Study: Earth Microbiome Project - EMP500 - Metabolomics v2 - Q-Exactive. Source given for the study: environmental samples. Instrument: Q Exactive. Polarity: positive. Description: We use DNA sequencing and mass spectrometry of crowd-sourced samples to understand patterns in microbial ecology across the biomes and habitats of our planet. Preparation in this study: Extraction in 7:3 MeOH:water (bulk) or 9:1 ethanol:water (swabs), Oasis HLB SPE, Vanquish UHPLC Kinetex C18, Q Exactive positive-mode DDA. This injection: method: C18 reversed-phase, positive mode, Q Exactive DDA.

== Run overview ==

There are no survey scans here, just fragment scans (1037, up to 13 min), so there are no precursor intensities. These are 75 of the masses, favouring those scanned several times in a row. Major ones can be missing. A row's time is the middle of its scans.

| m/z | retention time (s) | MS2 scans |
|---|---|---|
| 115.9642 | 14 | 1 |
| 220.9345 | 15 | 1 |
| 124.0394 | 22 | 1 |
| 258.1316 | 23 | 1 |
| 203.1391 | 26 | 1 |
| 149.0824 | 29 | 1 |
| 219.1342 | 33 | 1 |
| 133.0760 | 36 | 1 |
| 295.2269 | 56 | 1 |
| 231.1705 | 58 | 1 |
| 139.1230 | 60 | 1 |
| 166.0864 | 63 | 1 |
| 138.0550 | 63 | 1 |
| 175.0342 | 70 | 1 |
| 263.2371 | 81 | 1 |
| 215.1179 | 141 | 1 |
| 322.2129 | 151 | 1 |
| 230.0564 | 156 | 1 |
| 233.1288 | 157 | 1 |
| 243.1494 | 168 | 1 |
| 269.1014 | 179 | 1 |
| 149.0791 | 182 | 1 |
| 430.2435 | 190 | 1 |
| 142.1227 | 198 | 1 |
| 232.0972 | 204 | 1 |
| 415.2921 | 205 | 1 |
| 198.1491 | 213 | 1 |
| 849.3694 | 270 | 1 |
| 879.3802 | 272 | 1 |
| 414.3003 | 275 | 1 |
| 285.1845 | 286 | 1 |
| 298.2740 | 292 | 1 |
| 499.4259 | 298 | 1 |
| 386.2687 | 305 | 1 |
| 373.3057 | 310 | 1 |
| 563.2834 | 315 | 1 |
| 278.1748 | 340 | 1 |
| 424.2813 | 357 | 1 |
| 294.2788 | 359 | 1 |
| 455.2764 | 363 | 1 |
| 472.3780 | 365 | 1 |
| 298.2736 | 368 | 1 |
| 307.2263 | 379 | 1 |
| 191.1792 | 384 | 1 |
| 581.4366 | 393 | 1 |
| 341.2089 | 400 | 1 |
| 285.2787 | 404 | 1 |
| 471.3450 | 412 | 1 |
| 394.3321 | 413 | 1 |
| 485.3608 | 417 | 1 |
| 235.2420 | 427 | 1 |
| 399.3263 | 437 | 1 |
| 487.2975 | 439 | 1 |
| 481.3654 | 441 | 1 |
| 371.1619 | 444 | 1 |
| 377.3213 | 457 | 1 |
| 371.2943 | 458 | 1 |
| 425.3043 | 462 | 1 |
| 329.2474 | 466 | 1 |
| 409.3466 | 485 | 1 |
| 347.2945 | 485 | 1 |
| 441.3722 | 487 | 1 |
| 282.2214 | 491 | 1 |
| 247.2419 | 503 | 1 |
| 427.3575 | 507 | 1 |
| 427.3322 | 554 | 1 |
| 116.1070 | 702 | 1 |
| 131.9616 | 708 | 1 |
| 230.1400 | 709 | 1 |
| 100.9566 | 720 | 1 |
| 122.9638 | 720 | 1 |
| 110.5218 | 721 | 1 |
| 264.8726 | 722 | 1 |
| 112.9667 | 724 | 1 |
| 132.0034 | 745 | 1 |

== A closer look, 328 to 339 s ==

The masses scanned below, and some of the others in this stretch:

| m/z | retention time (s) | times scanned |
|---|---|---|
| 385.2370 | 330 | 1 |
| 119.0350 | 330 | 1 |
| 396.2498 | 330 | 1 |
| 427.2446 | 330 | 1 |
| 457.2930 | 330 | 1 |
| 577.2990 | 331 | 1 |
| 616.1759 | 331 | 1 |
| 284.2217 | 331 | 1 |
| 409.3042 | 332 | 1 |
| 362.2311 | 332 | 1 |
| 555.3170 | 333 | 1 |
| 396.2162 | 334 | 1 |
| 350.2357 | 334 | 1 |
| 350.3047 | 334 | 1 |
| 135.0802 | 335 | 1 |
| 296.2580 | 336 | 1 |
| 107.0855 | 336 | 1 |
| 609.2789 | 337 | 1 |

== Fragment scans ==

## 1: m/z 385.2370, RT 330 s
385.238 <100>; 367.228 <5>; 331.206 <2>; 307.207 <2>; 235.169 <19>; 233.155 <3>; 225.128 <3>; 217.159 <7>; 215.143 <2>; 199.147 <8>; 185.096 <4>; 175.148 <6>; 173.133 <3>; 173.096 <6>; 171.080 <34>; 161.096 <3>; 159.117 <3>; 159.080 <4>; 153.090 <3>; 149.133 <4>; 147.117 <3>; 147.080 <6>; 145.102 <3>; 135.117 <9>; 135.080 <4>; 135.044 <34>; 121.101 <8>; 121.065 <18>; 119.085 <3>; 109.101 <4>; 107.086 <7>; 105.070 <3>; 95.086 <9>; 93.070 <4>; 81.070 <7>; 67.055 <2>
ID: Ion formula C24H33O4+; adduct and structure open.
Fragment ions:
385.238 C24H33O4+ precursor
331.206 C24H27O+
235.169 C15H23O2+
225.128 C16H17O+
217.159 C15H21O+
215.143 C15H19O+
199.147 C15H19+
185.096 C13H13O+
175.148 C13H19+
173.133 C13H17+
173.096 C12H13O+
171.080 C12H11O+
161.096 C11H13O+
159.117 C12H15+
159.080 C11H11O+
153.090 C9H13O2+
149.133 C11H17+
147.117 C11H15+
147.080 C10H11O+
145.102 C11H13+
135.117 C10H15+
135.080 C9H11O+
135.044 C8H7O2+
121.101 C9H13+
121.065 C8H9O+
119.085 C9H11+
109.101 C8H13+
107.086 C8H11+
105.070 C8H9+
95.086 C7H11+
93.070 C7H9+
81.070 C6H9+
67.055 C5H7+

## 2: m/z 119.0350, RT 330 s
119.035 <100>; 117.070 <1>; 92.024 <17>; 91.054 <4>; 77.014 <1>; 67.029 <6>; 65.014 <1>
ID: Likely formula C5H2N4 ([M+H]+, ion C5H3N4+).
Chance of each structure for C5H2N4 [M+H]+:
2,2-dicyanoethylidenecyanamide, N#CN=CC(C#N)C#N 36%
1H-imidazole-4,5-dicarbonitrile, N#Cc1nc[nH]c1C#N 6%
N#CC(=N)C(=C=N)C#N (in silico) 4%
N#CC(C#N)(C#N)C=N (in silico) 3%
not listed 51%
Fragment ions:
119.035 C5H3N4+ precursor
92.024 C4H2N3+
77.014 C4HN2+
65.014 C3HN2+

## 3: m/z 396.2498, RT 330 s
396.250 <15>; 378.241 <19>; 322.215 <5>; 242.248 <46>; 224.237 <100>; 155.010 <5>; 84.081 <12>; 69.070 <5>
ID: Level 3: related to LPE O-16:1, with -C3H6 (-42.0470 Da). So [M+H]+ of C18H38NO6P. Reads as C3H6 fewer (shorter chain).
Fragment ions:
396.250 C18H39NO6P+ precursor
378.241 C18H37NO5P+
242.248 C15H32NO+
224.237 C15H30N+
155.010 C3H8O5P+
84.081 C5H10N+
69.070 C5H9+

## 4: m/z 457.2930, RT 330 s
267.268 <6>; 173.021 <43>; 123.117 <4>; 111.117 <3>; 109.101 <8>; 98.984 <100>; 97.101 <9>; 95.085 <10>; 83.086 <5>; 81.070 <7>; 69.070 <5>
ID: Tentatively the lipid LPG O-15:0 (C21H45O8P, [M+H]+).
Fragment ions:
267.268 C18H35O+
173.021 C3H10O6P+
123.117 C9H15+
109.101 C8H13+
98.984 H4O4P+
97.101 C7H13+
95.085 C7H11+
83.086 C6H11+
81.070 C6H9+
69.070 C5H9+

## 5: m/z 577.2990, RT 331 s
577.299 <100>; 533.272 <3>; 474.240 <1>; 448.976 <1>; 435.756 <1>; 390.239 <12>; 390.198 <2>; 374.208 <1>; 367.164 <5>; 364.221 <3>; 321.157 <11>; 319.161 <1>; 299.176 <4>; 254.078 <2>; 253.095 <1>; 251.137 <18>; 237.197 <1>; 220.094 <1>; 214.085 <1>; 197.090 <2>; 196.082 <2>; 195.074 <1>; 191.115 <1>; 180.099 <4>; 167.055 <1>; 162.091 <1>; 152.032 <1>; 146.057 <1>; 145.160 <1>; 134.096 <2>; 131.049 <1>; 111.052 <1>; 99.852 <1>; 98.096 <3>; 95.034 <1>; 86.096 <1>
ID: By mass alone: 134.096 C9H12N+, 98.096 C6H12N+, 86.096 C5H12N+.

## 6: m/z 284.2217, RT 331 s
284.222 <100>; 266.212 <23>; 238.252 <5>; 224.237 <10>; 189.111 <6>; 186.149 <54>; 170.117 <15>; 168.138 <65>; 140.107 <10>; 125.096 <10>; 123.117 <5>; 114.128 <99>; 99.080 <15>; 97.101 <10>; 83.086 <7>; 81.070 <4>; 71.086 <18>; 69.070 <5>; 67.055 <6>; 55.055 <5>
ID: Ion formula C16H30NO3+; adduct and structure open.
Fragment ions:
284.222 C16H30NO3+ precursor
266.212 C16H28NO2+
186.149 C10H20NO2+
170.117 C9H16NO2+
168.138 C10H18NO+
140.107 C8H14NO+
125.096 C8H13O+
123.117 C9H15+
114.128 C7H16N+
99.080 C6H11O+
97.101 C7H13+
83.086 C6H11+
81.070 C6H9+
71.086 C5H11+
69.070 C5H9+
67.055 C5H7+
55.055 C4H7+

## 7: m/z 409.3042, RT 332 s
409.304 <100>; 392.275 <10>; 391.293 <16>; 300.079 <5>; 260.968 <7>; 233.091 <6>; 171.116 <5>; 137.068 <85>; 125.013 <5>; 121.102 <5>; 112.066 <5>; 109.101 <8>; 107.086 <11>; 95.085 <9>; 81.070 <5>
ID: Likely formula C21H42N2O4 ([M+Na]+, ion C21H42N2NaO4+).
Fragment ions:
409.304 C21H42N2NaO4+ precursor
391.293 C21H40N2NaO3+
171.116 C13H15+
137.068 C5H10N2NaO+
121.102 C9H13+
109.101 C8H13+
107.086 C8H11+
95.085 C7H11+
81.070 C6H9+

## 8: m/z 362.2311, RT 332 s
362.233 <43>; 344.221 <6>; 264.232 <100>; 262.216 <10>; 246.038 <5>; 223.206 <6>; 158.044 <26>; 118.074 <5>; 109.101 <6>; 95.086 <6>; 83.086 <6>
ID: By mass alone: 109.101 C8H13+, 95.086 C7H11+, 83.086 C6H11+.

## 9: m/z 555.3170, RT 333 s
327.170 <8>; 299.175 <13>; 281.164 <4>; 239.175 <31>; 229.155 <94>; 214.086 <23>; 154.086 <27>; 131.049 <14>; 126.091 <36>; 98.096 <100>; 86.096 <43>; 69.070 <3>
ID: By mass alone: 154.086 C8H12NO2+, 126.091 C7H12NO+, 98.096 C6H12N+, 86.096 C5H12N+. Ranked ion formulas (unconfirmed): C30H43N4O6+, score 0.17.

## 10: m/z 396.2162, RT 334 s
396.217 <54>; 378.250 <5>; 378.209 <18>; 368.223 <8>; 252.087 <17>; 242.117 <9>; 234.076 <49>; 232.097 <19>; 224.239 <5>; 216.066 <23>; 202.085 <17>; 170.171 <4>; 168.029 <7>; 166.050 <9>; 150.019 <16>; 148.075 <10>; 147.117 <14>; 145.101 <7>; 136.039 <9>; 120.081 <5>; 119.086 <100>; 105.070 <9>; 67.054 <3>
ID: The ion is best explained as C24H30NO4+.
Fragment ions:
396.217 C24H30NO4+ precursor
368.223 C23H30NO3+
242.117 C15H16NO2+
234.076 C12H12NO4+
232.097 C13H14NO3+
216.066 C12H10NO3+
202.085 C12H12NO2+
168.029 C7H6NO4+
166.050 C8H8NO3+
150.019 C7H4NO3+
148.075 C9H10NO+
147.117 C11H15+
145.101 C11H13+
136.039 C7H6NO2+
120.081 C8H10N+
119.086 C9H11+
105.070 C8H9+

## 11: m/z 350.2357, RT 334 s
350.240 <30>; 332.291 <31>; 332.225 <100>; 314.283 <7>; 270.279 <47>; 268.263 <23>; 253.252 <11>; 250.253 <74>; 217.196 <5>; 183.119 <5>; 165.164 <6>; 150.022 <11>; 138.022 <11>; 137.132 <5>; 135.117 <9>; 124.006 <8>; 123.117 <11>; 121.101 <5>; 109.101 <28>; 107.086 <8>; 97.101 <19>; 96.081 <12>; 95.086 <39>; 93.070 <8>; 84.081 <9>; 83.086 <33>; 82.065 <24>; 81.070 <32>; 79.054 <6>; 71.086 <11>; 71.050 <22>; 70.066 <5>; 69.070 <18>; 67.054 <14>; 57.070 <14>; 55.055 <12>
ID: Likely formula C17H35NO4S ([M+H]+, ion C17H36NO4S+).
Fragment ions:
332.225 C17H34NO3S+
270.279 C17H36NO+
268.263 C17H34NO+
253.252 C17H33O+
250.253 C17H32N+
165.164 C12H21+
150.022 C4H8NO3S+
138.022 C3H8NO3S+
137.132 C10H17+
135.117 C10H15+
124.006 C2H6NO3S+
123.117 C9H15+
121.101 C9H13+
109.101 C8H13+
107.086 C8H11+
97.101 C7H13+
96.081 C6H10N+
95.086 C7H11+
93.070 C7H9+
84.081 C5H10N+
83.086 C6H11+
82.065 C5H8N+
81.070 C6H9+
79.054 C6H7+
71.086 C5H11+
71.050 C4H7O+
70.066 C4H8N+
69.070 C5H9+
67.054 C5H7+
57.070 C4H9+
55.055 C4H7+

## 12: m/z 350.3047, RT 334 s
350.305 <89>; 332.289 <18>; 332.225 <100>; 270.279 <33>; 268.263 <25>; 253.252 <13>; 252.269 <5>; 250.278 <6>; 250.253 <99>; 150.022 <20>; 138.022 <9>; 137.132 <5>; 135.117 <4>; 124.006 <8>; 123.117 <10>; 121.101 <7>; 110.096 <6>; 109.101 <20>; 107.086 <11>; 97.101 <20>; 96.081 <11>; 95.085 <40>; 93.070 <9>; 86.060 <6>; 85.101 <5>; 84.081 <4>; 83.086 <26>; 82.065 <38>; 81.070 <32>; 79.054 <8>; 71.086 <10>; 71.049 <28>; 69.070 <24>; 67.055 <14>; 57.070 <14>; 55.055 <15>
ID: Best ion formula, uncertain: C22H40NO2+.
Fragment ions:
350.305 C22H40NO2+ precursor
270.279 C17H36NO+
268.263 C17H34NO+
253.252 C17H33O+
252.269 C17H34N+
250.253 C17H32N+
137.132 C10H17+
123.117 C9H15+
121.101 C9H13+
110.096 C7H12N+
109.101 C8H13+
107.086 C8H11+
97.101 C7H13+
96.081 C6H10N+
95.085 C7H11+
93.070 C7H9+
86.060 C4H8NO+
85.101 C6H13+
84.081 C5H10N+
83.086 C6H11+
82.065 C5H8N+
81.070 C6H9+
79.054 C6H7+
71.086 C5H11+
71.049 C4H7O+
69.070 C5H9+
67.055 C5H7+
57.070 C4H9+
55.055 C4H7+

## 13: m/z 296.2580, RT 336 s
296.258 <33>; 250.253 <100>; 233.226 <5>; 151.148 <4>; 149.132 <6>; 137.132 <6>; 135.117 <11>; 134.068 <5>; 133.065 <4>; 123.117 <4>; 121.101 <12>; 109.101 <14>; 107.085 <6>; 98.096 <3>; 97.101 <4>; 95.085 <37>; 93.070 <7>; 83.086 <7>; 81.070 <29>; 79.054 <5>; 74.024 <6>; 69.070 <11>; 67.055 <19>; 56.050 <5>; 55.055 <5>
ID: Ion formula C18H34NO2+; adduct and structure open.
Fragment ions:
296.258 C18H34NO2+ precursor
250.253 C17H32N+
233.226 C17H29+
149.132 C11H17+
137.132 C10H17+
135.117 C10H15+
123.117 C9H15+
121.101 C9H13+
109.101 C8H13+
107.085 C8H11+
97.101 C7H13+
95.085 C7H11+
93.070 C7H9+
83.086 C6H11+
81.070 C6H9+
79.054 C6H7+
74.024 C2H4NO2+
69.070 C5H9+
67.055 C5H7+
56.050 C3H6N+
55.055 C4H7+

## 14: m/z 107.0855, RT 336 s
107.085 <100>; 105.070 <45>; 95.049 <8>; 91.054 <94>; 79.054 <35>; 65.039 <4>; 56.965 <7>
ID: Ion formula C8H11+; adduct and structure open.
Fragment ions:
107.085 C8H11+ precursor
91.054 C7H7+
79.054 C6H7+
65.039 C5H5+

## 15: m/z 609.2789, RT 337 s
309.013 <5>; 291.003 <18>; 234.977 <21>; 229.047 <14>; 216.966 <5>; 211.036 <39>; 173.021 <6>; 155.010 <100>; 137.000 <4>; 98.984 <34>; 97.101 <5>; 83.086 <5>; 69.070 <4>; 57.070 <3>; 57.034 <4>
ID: By mass alone: 83.086 C6H11+. Ranked ion formulas (unconfirmed): C26H51KO11P+, score 0.10.

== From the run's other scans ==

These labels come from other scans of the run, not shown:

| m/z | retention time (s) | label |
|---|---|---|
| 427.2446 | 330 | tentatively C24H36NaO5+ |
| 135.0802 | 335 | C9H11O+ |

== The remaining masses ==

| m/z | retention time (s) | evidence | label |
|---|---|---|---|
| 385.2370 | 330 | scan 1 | C24H33O4+ |
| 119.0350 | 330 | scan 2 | probably C5H2N4 [M+H]+ |
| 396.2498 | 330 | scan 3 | probably C18H38NO6P [M+H]+ |
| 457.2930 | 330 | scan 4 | tentatively LPG O-15:0, C21H45O8P [M+H]+ |
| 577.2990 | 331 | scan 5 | unknown |
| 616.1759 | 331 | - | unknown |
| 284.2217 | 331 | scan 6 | C16H30NO3+ |
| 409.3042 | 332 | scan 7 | probably C21H42N2O4 [M+Na]+ |
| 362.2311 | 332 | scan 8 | unknown |
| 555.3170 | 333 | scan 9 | unknown |
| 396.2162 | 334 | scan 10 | C24H30NO4+ |
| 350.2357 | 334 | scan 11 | probably C17H35NO4S [M+H]+ |
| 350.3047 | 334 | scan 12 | tentatively C22H40NO2+ |
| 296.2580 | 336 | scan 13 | C18H34NO2+ |
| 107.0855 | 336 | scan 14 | C8H11+ |
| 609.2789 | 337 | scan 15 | unknown |